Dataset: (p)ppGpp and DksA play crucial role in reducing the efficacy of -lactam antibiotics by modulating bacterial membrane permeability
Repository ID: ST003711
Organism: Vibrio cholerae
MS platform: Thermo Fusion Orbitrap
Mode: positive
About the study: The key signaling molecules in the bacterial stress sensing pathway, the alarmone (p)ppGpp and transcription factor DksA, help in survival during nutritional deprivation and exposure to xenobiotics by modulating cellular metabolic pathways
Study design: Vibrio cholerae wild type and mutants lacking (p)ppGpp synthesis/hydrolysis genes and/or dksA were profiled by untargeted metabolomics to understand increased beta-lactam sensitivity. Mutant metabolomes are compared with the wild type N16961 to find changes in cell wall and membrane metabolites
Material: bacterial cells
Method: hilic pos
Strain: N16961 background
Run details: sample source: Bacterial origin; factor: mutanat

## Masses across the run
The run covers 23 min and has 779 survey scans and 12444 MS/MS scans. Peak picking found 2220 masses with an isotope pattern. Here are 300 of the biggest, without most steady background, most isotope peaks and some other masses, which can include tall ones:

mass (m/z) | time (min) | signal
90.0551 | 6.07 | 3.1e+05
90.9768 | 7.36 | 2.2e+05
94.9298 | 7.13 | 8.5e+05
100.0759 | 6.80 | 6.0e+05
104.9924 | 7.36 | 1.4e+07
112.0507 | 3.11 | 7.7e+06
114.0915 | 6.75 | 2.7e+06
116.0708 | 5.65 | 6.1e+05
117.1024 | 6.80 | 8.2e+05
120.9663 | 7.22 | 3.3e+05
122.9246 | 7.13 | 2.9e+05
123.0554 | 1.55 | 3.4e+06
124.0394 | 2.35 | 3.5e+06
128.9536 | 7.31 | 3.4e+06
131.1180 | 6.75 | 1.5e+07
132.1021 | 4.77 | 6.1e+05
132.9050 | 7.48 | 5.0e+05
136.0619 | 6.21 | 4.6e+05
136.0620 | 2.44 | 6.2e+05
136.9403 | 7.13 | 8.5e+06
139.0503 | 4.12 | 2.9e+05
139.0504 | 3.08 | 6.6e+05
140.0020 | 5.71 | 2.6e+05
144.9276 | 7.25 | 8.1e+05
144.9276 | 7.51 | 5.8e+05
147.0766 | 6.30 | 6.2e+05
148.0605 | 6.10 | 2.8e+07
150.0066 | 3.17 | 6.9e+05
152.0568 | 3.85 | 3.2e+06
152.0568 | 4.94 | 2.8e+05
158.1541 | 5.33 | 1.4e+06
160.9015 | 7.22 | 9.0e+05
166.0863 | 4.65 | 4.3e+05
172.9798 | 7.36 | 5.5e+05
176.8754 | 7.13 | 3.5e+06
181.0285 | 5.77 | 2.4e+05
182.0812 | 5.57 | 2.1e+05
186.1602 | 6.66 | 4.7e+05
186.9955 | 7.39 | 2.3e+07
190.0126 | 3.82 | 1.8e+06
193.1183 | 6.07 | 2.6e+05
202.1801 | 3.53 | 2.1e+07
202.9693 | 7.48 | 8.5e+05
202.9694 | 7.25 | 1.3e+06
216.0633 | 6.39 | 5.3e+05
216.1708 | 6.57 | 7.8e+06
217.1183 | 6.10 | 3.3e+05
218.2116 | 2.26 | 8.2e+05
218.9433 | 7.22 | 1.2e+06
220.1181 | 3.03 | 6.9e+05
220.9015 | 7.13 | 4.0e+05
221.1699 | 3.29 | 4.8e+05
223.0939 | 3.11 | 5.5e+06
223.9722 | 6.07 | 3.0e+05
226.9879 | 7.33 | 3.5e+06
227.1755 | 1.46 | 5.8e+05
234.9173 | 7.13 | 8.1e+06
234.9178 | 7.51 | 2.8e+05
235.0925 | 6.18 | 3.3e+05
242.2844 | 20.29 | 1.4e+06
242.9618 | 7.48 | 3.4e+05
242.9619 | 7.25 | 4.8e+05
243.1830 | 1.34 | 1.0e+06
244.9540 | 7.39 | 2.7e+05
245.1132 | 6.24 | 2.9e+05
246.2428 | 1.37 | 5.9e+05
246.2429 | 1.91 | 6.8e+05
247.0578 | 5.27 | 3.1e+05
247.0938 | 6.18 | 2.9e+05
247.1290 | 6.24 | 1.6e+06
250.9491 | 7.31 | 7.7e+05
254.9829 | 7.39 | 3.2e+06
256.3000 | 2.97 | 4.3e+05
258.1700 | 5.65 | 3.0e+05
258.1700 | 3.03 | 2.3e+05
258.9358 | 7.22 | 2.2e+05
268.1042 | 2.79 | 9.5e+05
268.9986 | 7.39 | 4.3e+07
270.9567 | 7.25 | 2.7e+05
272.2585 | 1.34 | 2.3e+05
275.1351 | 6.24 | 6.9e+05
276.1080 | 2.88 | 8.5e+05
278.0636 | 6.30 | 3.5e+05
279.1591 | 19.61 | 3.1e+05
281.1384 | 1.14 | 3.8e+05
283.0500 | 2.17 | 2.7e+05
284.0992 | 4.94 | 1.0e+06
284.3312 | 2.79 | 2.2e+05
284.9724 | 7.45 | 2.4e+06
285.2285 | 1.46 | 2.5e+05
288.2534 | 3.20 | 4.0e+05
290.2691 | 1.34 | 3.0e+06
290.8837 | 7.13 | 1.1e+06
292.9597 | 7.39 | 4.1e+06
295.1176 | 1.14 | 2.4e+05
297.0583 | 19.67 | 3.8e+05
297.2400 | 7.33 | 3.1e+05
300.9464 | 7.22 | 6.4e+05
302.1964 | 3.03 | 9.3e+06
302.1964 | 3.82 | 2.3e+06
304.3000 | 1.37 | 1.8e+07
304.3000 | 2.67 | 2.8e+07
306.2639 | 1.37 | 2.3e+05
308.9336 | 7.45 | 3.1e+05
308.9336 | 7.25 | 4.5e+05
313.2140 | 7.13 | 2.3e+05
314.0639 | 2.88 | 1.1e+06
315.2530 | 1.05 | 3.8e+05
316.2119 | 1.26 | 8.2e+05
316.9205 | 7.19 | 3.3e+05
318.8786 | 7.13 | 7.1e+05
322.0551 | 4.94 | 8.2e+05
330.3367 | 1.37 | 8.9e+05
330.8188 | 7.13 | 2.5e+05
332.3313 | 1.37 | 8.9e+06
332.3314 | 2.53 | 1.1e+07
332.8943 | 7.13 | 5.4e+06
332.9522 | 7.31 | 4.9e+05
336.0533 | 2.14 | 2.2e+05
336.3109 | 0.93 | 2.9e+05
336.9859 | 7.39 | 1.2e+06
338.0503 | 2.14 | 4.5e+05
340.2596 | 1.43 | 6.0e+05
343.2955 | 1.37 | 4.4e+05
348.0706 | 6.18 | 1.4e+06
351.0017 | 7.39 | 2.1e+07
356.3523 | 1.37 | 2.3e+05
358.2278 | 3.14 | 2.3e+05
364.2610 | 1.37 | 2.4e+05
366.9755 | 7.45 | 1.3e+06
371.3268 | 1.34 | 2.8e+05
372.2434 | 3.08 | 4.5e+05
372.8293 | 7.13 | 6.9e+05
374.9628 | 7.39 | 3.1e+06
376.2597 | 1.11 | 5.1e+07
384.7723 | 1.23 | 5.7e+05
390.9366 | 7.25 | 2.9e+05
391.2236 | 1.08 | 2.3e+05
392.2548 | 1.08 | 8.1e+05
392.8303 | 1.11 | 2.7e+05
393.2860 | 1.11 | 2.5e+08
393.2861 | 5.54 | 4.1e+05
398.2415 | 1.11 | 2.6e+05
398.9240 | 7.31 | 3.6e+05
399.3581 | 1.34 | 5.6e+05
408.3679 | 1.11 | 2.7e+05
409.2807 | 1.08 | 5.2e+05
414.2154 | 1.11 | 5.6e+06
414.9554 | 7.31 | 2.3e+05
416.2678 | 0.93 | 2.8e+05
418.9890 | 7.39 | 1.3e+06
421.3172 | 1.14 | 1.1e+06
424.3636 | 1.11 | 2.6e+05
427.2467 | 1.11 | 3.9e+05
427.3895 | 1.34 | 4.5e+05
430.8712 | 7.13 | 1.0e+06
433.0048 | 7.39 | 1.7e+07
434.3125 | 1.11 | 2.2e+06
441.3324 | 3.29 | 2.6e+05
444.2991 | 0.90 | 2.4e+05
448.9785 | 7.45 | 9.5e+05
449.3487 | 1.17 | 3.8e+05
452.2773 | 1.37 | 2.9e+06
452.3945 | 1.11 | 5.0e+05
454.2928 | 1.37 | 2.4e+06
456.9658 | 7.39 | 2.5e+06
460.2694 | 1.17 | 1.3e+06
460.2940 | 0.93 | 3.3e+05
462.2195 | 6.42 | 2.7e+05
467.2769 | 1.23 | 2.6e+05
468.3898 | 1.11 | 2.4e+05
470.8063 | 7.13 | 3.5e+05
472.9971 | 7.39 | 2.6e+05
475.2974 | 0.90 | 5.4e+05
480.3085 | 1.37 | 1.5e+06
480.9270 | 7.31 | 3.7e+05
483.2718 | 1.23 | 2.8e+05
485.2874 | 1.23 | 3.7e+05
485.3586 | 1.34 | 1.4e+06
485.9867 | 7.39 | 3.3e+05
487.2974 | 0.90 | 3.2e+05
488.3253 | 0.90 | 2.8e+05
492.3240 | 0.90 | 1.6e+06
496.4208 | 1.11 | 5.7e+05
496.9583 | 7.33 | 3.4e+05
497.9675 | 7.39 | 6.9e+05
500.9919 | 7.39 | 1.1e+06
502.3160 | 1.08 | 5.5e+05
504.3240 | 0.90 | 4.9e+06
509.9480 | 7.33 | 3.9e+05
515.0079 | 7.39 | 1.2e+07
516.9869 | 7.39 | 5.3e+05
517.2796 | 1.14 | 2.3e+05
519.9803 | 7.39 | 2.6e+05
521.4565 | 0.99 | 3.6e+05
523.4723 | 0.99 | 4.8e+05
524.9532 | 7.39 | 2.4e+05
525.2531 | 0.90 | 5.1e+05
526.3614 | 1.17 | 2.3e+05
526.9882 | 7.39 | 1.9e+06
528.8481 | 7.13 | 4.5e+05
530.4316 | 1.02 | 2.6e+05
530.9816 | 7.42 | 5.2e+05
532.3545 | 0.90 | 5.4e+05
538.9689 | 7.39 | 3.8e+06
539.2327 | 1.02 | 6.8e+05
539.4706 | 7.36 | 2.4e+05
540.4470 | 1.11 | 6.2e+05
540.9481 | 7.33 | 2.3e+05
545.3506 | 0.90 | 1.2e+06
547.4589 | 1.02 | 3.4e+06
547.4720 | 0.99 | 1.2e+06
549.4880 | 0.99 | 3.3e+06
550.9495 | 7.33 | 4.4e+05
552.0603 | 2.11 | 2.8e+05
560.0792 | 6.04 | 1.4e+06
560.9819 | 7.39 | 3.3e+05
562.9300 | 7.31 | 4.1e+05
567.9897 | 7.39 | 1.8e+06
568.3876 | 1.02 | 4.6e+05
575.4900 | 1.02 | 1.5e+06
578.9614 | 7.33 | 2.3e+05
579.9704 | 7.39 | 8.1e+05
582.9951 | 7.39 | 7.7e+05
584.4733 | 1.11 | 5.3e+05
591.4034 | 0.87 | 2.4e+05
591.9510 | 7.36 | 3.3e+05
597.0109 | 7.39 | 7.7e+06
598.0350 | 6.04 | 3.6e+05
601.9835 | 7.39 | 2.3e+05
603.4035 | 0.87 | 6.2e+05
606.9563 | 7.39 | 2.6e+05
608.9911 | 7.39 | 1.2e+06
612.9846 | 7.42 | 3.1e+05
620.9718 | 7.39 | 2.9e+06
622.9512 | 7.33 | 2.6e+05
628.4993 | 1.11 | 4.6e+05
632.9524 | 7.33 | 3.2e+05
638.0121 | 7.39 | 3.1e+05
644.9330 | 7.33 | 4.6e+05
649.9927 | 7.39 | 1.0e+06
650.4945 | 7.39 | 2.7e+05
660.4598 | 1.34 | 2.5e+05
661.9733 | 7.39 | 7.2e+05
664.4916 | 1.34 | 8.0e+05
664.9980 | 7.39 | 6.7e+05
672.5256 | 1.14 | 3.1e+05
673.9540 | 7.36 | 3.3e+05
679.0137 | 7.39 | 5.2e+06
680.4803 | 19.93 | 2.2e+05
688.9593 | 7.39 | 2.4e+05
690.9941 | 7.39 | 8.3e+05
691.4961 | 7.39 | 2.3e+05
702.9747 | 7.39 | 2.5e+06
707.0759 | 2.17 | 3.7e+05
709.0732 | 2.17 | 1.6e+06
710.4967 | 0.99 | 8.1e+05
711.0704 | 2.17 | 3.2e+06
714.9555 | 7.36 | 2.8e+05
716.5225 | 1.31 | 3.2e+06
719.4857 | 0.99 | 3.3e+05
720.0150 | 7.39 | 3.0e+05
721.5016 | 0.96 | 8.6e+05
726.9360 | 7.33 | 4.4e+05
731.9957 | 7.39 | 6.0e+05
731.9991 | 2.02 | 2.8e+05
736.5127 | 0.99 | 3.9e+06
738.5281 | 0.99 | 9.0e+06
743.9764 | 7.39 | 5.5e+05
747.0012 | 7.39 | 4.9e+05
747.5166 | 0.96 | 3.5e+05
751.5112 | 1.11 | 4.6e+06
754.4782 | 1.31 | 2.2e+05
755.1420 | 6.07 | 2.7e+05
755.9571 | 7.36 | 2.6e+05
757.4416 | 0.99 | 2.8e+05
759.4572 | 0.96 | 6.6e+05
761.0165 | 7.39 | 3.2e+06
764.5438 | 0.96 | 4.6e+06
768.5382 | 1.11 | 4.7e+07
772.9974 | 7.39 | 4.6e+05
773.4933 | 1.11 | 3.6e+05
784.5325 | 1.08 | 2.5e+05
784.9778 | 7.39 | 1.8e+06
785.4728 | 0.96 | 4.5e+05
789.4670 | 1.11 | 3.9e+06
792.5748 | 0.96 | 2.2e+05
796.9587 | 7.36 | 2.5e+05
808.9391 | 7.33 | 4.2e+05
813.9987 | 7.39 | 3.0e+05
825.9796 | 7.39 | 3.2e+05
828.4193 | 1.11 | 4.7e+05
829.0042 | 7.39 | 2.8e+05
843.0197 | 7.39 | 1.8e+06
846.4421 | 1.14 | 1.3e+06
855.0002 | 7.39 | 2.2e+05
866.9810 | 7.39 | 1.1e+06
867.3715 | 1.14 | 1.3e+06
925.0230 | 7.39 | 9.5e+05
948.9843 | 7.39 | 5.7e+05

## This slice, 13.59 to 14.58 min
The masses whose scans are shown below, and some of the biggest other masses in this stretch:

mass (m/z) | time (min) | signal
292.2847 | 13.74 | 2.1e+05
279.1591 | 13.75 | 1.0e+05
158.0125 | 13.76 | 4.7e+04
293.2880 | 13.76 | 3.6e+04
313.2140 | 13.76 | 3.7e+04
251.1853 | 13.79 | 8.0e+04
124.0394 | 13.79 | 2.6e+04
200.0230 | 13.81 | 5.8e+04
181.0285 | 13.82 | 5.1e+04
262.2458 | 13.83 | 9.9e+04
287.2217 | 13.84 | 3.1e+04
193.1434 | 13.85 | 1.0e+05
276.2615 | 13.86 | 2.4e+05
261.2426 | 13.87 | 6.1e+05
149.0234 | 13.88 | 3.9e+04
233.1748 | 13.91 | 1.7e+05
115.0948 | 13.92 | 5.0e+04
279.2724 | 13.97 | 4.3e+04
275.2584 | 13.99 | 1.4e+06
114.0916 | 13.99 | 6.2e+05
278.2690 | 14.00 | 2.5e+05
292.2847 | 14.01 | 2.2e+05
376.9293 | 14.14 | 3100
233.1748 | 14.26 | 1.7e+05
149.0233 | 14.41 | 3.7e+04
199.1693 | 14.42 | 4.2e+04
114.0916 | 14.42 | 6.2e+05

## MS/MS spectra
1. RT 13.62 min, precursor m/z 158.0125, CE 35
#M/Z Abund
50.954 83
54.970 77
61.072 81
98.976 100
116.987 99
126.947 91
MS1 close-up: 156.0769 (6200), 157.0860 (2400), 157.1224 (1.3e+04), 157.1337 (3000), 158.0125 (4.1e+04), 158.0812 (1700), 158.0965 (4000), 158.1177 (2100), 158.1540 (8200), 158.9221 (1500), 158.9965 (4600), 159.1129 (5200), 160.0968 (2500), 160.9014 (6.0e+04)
Likely inorganic or metal-containing ion. (p = 0.65)

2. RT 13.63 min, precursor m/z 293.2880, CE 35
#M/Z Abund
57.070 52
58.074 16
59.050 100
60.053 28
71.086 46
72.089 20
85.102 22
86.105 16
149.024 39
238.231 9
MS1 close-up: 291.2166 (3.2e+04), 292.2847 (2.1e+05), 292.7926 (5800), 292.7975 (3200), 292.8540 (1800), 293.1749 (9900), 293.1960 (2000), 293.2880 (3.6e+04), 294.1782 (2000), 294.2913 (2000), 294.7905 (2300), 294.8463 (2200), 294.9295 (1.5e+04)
C16H38NO3+; most likely C16H34O3 as [M+NH4]+. No structure assigned. What was isolated is the M+1 isotope of that ion. (p = 0.89)

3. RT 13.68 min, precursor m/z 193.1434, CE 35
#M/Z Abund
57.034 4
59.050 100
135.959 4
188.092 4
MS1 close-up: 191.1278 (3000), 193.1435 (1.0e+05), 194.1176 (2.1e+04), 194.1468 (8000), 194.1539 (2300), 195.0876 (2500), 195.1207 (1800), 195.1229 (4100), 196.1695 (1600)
C9H21O4+; most likely C9H20O4 as [M+H]+. No structure assigned. (p = 0.72).
Peaks: 57.034 C3H5O+; 59.050 C3H7O+

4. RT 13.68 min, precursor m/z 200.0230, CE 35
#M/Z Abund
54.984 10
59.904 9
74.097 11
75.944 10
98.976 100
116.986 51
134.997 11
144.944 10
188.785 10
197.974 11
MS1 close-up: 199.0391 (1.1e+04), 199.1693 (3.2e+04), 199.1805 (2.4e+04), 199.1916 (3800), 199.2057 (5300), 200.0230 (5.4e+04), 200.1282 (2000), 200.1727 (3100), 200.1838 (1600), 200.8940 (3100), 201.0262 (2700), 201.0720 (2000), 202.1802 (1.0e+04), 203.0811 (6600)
Likely inorganic or metal-containing ion. (p = 0.80)

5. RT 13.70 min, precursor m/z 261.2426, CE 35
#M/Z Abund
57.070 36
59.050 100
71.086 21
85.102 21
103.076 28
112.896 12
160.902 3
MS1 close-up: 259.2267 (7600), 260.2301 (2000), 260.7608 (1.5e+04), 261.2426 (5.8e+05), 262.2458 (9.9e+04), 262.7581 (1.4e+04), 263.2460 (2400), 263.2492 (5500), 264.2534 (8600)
C15H33O3+; most likely C15H32O3 as [M+H]+. No structure assigned. (p = 0.97). Likely class: Organooxygen compounds.
Peaks: 57.070 C4H9+; 59.050 C3H7O+; 71.086 C5H11+; 85.102 C6H13+; 103.076 C5H11O2+
Structure candidates for C15H32O3 [M+H]+, most likely first: 1-[2-(2-methoxyethoxy)ethoxy]decane, CCCCCCCCCCOCCOCCOC: 45%; something else: 55%

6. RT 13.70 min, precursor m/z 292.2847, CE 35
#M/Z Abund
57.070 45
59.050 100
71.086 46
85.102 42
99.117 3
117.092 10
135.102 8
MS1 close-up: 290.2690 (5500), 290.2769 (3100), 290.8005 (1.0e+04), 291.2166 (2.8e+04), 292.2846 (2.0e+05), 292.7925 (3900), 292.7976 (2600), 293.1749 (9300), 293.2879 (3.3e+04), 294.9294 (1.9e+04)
C16H38NO3+; most likely C16H34O3 as [M+NH4]+. No structure assigned. (p = 0.95).
Peaks: 57.070 C4H9+; 59.050 C3H7O+; 71.086 C5H11+; 85.102 C6H13+; 117.092 C6H13O2+; 135.102 C6H15O3+

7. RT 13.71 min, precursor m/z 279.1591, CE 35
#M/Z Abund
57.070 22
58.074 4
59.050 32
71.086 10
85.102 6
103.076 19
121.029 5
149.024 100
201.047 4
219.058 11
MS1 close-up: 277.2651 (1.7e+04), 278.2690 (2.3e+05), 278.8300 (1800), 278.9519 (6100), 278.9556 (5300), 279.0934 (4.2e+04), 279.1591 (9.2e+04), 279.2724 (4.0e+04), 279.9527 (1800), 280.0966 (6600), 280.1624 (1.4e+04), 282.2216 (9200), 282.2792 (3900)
Composition C16H23O4+; not identified further. (p = 1.00). Likely class: Benzene and substituted derivatives.
Peaks: 57.070 C4H9+; 59.050 C3H7O+; 71.086 C5H11+; 85.102 C6H13+; 103.076 C5H11O2+; 121.029 C7H5O2+; 149.024 C8H5O3+

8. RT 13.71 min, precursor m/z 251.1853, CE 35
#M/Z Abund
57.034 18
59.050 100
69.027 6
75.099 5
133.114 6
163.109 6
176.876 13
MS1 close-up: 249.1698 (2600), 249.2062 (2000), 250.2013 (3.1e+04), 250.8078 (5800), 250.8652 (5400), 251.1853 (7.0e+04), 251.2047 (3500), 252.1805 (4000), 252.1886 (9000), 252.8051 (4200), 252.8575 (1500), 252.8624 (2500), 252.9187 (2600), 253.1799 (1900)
[M+H]+ of C12H26O5; best candidate, uncertain: Tetrapropylene glycol, CC(O)COC(C)COC(C)COC(C)CO. (p = 0.52). Likely class: Organooxygen compounds.
Peaks: 57.034 C3H5O+; 59.050 C3H7O+
Structure candidates for C12H26O5 [M+H]+, most likely first: Tetrapropylene glycol, CC(O)COC(C)COC(C)COC(C)CO: 52%; CC(O)COC(C)COCC(C)OCC(C)O: 6%; 1-[2-[2-(2-hydroxypropoxy)propoxy]propoxy]propan-2-ol, CC(O)COCC(C)OCC(C)OCC(C)O: 5%; CC(O)COCC(C)OC(C)COCC(C)O: 5%; 3-[3-[3-(3-hydroxypropoxy)propoxy]propoxy]propan-1-ol, OCCCOCCCOCCCOCCCO: 5%; something else: 27%

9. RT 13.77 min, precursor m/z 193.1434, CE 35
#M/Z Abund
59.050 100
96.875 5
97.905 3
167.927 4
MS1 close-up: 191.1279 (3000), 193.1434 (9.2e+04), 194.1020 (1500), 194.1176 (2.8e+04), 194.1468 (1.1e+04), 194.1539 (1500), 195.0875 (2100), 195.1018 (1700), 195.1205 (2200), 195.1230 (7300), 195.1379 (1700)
Composition C9H21O4+; not identified further. (p = 0.97).
Peaks: 59.050 C3H7O+

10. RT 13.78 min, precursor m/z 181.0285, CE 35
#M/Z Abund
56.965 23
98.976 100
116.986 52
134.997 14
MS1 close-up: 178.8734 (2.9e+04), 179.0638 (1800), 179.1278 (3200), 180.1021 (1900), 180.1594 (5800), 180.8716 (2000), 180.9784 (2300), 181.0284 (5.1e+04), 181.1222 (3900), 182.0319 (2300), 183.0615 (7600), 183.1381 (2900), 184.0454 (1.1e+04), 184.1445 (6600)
Likely inorganic or metal-containing ion. (p = 0.80)

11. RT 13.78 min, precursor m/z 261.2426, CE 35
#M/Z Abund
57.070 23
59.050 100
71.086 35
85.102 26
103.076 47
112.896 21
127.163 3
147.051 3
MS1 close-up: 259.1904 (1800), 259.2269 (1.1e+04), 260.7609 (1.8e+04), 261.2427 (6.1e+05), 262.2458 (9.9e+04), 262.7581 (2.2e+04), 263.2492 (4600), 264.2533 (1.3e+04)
C15H33O3+; most likely C15H32O3 as [M+H]+. No structure assigned. (p = 0.97). Likely class: Organooxygen compounds.
Peaks: 57.070 C4H9+; 59.050 C3H7O+; 71.086 C5H11+; 85.102 C6H13+; 103.076 C5H11O2+
Structure candidates for C15H32O3 [M+H]+, most likely first: 1-[2-(2-methoxyethoxy)ethoxy]decane, CCCCCCCCCCOCCOCCOC: 45%; something else: 55%

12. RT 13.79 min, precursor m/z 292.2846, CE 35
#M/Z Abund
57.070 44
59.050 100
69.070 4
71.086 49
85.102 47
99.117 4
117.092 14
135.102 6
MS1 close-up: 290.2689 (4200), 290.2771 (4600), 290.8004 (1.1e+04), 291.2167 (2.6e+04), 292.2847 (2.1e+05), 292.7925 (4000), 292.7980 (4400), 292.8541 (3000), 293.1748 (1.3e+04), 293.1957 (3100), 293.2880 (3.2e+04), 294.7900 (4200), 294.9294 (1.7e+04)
C16H38NO3+; most likely C16H34O3 as [M+NH4]+. No structure assigned. (p = 0.95).
Peaks: 57.070 C4H9+; 59.050 C3H7O+; 71.086 C5H11+; 85.102 C6H13+; 117.092 C6H13O2+; 135.102 C6H15O3+

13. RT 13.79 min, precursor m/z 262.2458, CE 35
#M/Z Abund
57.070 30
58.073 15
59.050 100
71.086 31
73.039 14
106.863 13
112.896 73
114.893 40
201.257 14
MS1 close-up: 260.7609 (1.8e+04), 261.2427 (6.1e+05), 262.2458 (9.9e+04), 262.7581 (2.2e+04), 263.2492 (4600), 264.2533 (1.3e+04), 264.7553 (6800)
Composition C15H33O3+; not identified further. What was isolated is the M+1 isotope of that ion.

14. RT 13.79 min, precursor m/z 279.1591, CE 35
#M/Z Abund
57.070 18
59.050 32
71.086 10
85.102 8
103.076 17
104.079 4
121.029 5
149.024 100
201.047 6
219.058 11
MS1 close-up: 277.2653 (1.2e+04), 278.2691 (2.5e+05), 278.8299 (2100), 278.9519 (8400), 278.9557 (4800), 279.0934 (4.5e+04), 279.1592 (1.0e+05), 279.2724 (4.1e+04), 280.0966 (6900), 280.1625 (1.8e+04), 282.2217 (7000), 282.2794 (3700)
C16H23O4+; most likely C16H22O4 as [M+H]+. No structure assigned. (p = 0.87). Likely class: Benzene and substituted derivatives.
Peaks: 57.070 C4H9+; 59.050 C3H7O+; 71.086 C5H11+; 85.102 C6H13+; 103.076 C5H11O2+; 121.029 C7H5O2+; 149.024 C8H5O3+

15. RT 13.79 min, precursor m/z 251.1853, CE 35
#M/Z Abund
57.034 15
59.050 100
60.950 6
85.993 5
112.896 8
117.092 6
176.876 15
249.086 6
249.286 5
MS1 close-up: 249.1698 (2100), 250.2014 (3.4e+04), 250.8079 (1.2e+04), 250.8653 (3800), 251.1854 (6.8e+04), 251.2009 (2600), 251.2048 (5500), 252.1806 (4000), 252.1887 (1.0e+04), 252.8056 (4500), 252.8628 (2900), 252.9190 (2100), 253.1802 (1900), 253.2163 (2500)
[M+H]+ of C12H26O5; best candidate, uncertain: Tetrapropylene glycol, CC(O)COC(C)COC(C)COC(C)CO. (p = 0.52). Likely class: Organooxygen compounds.
Peaks: 57.034 C3H5O+; 59.050 C3H7O+; 117.092 C6H13O2+
Structure candidates for C12H26O5 [M+H]+, most likely first: Tetrapropylene glycol, CC(O)COC(C)COC(C)COC(C)CO: 52%; CC(O)COC(C)COCC(C)OCC(C)O: 6%; 1-[2-[2-(2-hydroxypropoxy)propoxy]propoxy]propan-2-ol, CC(O)COCC(C)OCC(C)OCC(C)O: 5%; CC(O)COCC(C)OC(C)COCC(C)O: 5%; 3-[3-[3-(3-hydroxypropoxy)propoxy]propoxy]propan-1-ol, OCCCOCCCOCCCOCCCO: 5%; something else: 27%

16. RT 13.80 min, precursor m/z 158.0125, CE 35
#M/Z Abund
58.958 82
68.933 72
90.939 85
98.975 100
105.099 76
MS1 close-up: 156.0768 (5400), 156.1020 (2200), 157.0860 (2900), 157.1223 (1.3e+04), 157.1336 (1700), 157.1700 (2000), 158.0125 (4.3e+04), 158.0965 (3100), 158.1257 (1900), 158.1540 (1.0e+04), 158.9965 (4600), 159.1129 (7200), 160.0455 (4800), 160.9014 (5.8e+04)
Likely inorganic or metal-containing ion. (p = 0.65)

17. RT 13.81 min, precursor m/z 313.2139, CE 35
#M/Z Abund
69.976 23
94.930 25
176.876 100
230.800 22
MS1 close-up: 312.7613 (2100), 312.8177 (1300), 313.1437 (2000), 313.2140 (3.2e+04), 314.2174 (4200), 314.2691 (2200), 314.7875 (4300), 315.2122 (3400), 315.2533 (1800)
Composition C16H34KO3+; not identified further. This ion alone may not settle the call. Much of the strong signal is not assigned to this ion.

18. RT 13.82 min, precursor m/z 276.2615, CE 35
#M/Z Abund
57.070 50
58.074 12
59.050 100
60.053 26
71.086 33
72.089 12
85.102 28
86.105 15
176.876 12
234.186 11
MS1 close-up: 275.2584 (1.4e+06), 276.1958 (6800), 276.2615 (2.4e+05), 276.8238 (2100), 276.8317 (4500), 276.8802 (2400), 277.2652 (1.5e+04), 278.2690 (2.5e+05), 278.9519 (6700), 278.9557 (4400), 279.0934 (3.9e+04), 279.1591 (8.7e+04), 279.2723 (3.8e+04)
C16H35O3+; most likely C16H34O3 as [M+H]+. No structure assigned. What was isolated is the M+1 isotope of that ion. (p = 0.92)

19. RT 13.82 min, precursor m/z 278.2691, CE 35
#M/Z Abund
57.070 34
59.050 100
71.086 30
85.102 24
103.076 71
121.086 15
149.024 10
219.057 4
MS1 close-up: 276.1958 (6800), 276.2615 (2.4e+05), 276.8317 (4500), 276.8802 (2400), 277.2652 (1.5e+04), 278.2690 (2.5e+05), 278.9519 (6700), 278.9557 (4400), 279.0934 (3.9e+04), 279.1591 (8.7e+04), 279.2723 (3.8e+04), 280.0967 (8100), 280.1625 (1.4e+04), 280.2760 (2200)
Tentatively 1-[2-(2-methoxyethoxy)ethoxy]decane, CCCCCCCCCCOCCOCCOC or a related isomer (C15H32O3, [M+NH4]+). (p = 0.52). Likely class: Organooxygen compounds.
Peaks: 57.070 C4H9+; 59.050 C3H7O+; 71.086 C5H11+; 85.102 C6H13+; 103.076 C5H11O2+; 121.086 C5H13O3+

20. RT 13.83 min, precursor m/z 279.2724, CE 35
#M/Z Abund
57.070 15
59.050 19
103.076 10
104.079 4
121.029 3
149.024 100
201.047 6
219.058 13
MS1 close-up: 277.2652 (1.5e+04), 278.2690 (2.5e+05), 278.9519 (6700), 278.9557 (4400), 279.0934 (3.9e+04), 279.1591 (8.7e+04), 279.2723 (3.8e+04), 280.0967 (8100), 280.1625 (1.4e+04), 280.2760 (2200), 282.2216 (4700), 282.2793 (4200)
Composition C15H36NO3+; not identified further. What was isolated is the M+1 isotope of that ion. The spectrum may be mixed.

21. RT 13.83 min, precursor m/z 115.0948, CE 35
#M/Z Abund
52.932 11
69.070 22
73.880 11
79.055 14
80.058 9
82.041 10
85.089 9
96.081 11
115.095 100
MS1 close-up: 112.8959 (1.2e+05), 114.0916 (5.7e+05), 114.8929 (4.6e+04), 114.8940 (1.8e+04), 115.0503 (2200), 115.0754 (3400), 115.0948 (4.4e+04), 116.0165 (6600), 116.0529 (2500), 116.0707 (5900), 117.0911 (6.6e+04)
[M+H]+ of C6H11NO; best candidate, uncertain: Caprolactam, OC1=NCCCCC1. What was isolated is the M+1 isotope of that ion. (p = 0.67) The spectrum may be mixed.

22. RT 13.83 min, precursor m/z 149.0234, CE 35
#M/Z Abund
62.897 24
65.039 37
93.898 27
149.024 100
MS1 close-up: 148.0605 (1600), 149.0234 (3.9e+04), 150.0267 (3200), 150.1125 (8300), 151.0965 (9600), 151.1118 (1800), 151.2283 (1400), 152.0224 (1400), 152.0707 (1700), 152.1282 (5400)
Composition C8H5O3+; not identified further. Possibly formed in the source.

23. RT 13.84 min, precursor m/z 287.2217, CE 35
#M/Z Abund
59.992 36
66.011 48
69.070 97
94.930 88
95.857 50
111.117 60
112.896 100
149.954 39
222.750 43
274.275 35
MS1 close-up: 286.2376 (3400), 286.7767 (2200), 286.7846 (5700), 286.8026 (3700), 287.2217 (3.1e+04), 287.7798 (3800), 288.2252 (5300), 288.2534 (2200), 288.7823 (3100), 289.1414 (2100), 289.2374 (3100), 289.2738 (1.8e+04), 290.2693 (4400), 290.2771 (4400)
Ion formula probably C16H31O4+. This scan alone may not settle the call. Much of the strong signal is not assigned to this ion.

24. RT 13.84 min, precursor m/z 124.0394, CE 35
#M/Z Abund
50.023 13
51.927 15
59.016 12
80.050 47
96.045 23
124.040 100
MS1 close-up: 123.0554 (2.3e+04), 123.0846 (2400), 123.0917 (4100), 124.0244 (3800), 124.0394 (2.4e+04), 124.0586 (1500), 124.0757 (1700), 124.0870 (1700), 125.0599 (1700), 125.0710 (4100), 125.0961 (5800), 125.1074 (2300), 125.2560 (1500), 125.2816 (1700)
Tentatively nicotinic acid, O=C(O)c1cccnc1 or a related isomer (C6H5NO2, [M+H]+). (p = 0.53).
Peaks: 80.050 C5H6N+; 96.045 C5H6NO+; 124.040 precursor
Structure candidates for C6H5NO2 [M+H]+, most likely first: nicotinic acid, O=C(O)c1cccnc1: 49%; Isonicotinic acid, O=C(O)c1ccncc1: 21%; something else: 30%

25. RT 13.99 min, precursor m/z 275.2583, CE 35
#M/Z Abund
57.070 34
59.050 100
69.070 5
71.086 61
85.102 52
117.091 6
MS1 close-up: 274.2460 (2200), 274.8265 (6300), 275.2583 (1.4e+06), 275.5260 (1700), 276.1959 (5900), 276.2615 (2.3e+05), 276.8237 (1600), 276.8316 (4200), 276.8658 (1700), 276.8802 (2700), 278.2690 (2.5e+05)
C16H35O3+; most likely C16H34O3 as [M+H]+. No structure assigned. (p = 0.99).
Peaks: 57.070 C4H9+; 59.050 C3H7O+; 69.070 C5H9+; 71.086 C5H11+; 85.102 C6H13+; 117.091 C6H13O2+
Structure candidates for C16H34O3 [M+H]+, most likely first: 1-(1-decoxypropan-2-yloxy)propan-2-ol, CCCCCCCCCCOCC(C)OCC(C)O: 11%; CC(C)CCCC(C)CCOCC(C)OCC(C)O (in silico): 8%; something else: 81%

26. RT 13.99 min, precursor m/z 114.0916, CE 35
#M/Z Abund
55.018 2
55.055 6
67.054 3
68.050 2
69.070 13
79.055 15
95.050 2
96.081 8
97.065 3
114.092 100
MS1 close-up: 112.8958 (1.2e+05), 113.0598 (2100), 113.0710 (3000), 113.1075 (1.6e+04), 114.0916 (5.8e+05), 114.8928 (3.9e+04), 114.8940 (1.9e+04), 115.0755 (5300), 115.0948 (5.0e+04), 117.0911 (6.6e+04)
Composition C6H12NO+; not identified further. (p = 1.00).
Peaks: 55.018 C3H3O+; 55.055 C4H7+; 67.054 C5H7+; 68.050 C4H6N+; 69.070 C5H9+; 79.055 C6H7+; 96.081 C6H10N+; 97.065 C6H9O+; 114.092 precursor

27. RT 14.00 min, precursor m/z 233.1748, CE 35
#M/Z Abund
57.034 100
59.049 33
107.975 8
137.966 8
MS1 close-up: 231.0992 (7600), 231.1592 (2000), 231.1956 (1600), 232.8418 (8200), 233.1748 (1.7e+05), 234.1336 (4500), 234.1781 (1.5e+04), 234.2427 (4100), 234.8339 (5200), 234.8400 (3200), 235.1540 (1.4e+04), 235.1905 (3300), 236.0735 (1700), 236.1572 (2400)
Composition C12H25O4+; not identified further. (p = 0.99).
Peaks: 57.034 C3H5O+; 59.049 C3H7O+

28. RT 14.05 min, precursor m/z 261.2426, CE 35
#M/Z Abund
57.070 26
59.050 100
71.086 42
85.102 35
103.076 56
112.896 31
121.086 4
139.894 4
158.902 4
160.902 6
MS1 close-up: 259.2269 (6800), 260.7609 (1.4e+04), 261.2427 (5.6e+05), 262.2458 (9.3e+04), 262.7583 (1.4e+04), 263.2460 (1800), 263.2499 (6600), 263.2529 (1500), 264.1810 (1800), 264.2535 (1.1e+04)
C15H33O3+; most likely C15H32O3 as [M+H]+. No structure assigned. (p = 0.97). Likely class: Organooxygen compounds.
Peaks: 57.070 C4H9+; 59.050 C3H7O+; 71.086 C5H11+; 85.102 C6H13+; 103.076 C5H11O2+
Structure candidates for C15H32O3 [M+H]+, most likely first: 1-[2-(2-methoxyethoxy)ethoxy]decane, CCCCCCCCCCOCCOCCOC: 45%; something else: 55%

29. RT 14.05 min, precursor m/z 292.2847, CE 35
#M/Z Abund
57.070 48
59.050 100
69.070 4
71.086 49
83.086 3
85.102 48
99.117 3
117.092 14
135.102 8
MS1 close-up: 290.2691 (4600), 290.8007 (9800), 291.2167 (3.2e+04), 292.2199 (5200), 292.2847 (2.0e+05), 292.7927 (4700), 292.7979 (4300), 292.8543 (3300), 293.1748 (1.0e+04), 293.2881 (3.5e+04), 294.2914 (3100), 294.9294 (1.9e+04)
C16H38NO3+; most likely C16H34O3 as [M+NH4]+. No structure assigned. (p = 0.95).
Peaks: 57.070 C4H9+; 59.050 C3H7O+; 69.070 C5H9+; 71.086 C5H11+; 85.102 C6H13+; 117.092 C6H13O2+; 135.102 C6H15O3+

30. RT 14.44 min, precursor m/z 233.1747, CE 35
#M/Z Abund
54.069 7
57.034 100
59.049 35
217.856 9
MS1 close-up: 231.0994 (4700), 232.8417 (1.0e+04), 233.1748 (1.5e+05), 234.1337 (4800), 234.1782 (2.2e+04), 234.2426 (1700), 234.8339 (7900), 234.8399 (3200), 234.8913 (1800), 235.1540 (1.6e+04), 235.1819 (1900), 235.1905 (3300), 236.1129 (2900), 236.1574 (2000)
Composition C12H25O4+; not identified further. (p = 0.97).
Peaks: 57.034 C3H5O+; 59.049 C3H7O+

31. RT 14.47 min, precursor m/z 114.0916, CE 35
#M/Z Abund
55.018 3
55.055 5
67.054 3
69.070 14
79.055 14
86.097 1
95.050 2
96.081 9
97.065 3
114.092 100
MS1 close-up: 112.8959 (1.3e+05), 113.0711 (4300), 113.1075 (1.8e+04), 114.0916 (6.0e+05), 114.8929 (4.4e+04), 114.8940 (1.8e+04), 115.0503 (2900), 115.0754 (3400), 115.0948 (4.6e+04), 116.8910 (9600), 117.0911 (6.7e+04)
Composition C6H12NO+; not identified further. (p = 1.00).
Peaks: 55.018 C3H3O+; 55.055 C4H7+; 67.054 C5H7+; 69.070 C5H9+; 79.055 C6H7+; 86.097 C5H12N+; 96.081 C6H10N+; 97.065 C6H9O+; 114.092 precursor

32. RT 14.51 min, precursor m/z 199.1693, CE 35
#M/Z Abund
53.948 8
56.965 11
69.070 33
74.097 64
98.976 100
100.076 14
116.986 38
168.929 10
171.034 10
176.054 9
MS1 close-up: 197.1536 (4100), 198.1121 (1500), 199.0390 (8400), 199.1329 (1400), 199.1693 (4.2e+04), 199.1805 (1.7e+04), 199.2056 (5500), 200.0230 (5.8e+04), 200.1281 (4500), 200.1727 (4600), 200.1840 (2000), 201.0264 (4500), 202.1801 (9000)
Ion formula probably C12H23O2+. Much of the strong signal is not assigned to this ion.

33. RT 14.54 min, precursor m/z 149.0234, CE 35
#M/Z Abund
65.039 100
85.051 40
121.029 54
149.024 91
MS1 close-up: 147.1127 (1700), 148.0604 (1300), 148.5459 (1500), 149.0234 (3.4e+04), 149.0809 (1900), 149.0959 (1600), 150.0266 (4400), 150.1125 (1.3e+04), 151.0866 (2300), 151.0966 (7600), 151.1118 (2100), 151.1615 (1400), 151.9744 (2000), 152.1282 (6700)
Composition C8H5O3+; not identified further. Possibly formed in the source. (p = 1.00).
Peaks: 65.039 C5H5+; 121.029 C7H5O2+; 149.024 precursor

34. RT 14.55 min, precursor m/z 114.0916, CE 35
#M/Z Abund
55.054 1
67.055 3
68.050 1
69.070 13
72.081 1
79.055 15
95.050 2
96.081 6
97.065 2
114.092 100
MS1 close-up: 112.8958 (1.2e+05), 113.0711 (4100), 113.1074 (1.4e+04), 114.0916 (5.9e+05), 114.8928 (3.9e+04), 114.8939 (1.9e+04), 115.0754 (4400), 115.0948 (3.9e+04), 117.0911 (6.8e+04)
Composition C6H12NO+; not identified further. (p = 1.00).
Peaks: 55.054 C4H7+; 67.055 C5H7+; 68.050 C4H6N+; 69.070 C5H9+; 72.081 C4H10N+; 79.055 C6H7+; 96.081 C6H10N+; 97.065 C6H9O+; 114.092 precursor

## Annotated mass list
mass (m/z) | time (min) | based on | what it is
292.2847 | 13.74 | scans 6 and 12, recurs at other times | probably C16H34O3 [M+NH4]+ (perhaps background, or a peak's tail)
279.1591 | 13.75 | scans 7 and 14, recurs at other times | probably C16H22O4 [M+H]+ (perhaps background, or a peak's tail)
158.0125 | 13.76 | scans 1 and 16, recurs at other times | probably an inorganic or metal-containing ion (perhaps background, or a peak's tail)
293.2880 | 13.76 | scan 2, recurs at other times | perhaps an isotope peak of C16H38NO3+ (perhaps background, or a peak's tail)
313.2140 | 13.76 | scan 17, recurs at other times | probably C16H34KO3+ (the spectrum may be mixed) (perhaps background, or a peak's tail)
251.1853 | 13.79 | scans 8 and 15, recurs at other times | tentatively Tetrapropylene glycol, C12H26O5 [M+H]+, usually a lab contaminant (perhaps background, or a peak's tail)
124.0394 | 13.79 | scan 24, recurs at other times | tentatively nicotinic acid or an isomer, C6H5NO2 [M+H]+ (perhaps background, or a peak's tail)
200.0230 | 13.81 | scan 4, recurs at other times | probably an inorganic or metal-containing ion (perhaps background, or a peak's tail)
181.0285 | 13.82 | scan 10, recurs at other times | probably an inorganic or metal-containing ion (perhaps background, or a peak's tail)
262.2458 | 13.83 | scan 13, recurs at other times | perhaps an isotope peak of C15H33O3+ (perhaps background, or a peak's tail)
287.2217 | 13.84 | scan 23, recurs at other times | tentatively C16H31O4+ (the spectrum may be mixed) (perhaps background, or a peak's tail)
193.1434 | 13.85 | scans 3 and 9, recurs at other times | probably C9H20O4 [M+H]+ (perhaps background, or a peak's tail)
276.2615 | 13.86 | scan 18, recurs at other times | perhaps an isotope peak of C16H35O3+ (perhaps background, or a peak's tail)
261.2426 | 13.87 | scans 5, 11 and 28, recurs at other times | probably C15H32O3 [M+H]+ (perhaps background, or a peak's tail)
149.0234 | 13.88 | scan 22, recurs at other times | probably C8H5O3+ (perhaps background, or a peak's tail)
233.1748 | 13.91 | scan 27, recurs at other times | C12H25O4+ (perhaps background, or a peak's tail)
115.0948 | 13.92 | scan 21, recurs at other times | perhaps an isotope peak of C6H12NO+ (perhaps background, or a peak's tail)
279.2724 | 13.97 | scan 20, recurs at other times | perhaps an isotope peak of C15H36NO3+ (perhaps background, or a peak's tail)
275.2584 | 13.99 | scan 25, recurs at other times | probably C16H34O3 [M+H]+ (perhaps background, or a peak's tail)
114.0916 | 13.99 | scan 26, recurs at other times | C6H12NO+ (perhaps background, or a peak's tail)
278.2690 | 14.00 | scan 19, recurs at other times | tentatively 1-[2-(2-methoxyethoxy)ethoxy]decane or an isomer, C15H32O3 [M+NH4]+, usually a lab contaminant (perhaps background, or a peak's tail)
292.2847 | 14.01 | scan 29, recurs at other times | probably C16H34O3 [M+NH4]+ (perhaps background, or a peak's tail)
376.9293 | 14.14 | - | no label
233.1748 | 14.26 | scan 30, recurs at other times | C12H25O4+ (perhaps background, or a peak's tail)
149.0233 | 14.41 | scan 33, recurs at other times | C8H5O3+ (perhaps background, or a peak's tail)
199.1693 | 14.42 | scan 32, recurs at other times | tentatively C12H23O2+ (the spectrum may be mixed) (perhaps background, or a peak's tail)
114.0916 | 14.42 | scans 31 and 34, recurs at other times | C6H12NO+ (perhaps background, or a peak's tail)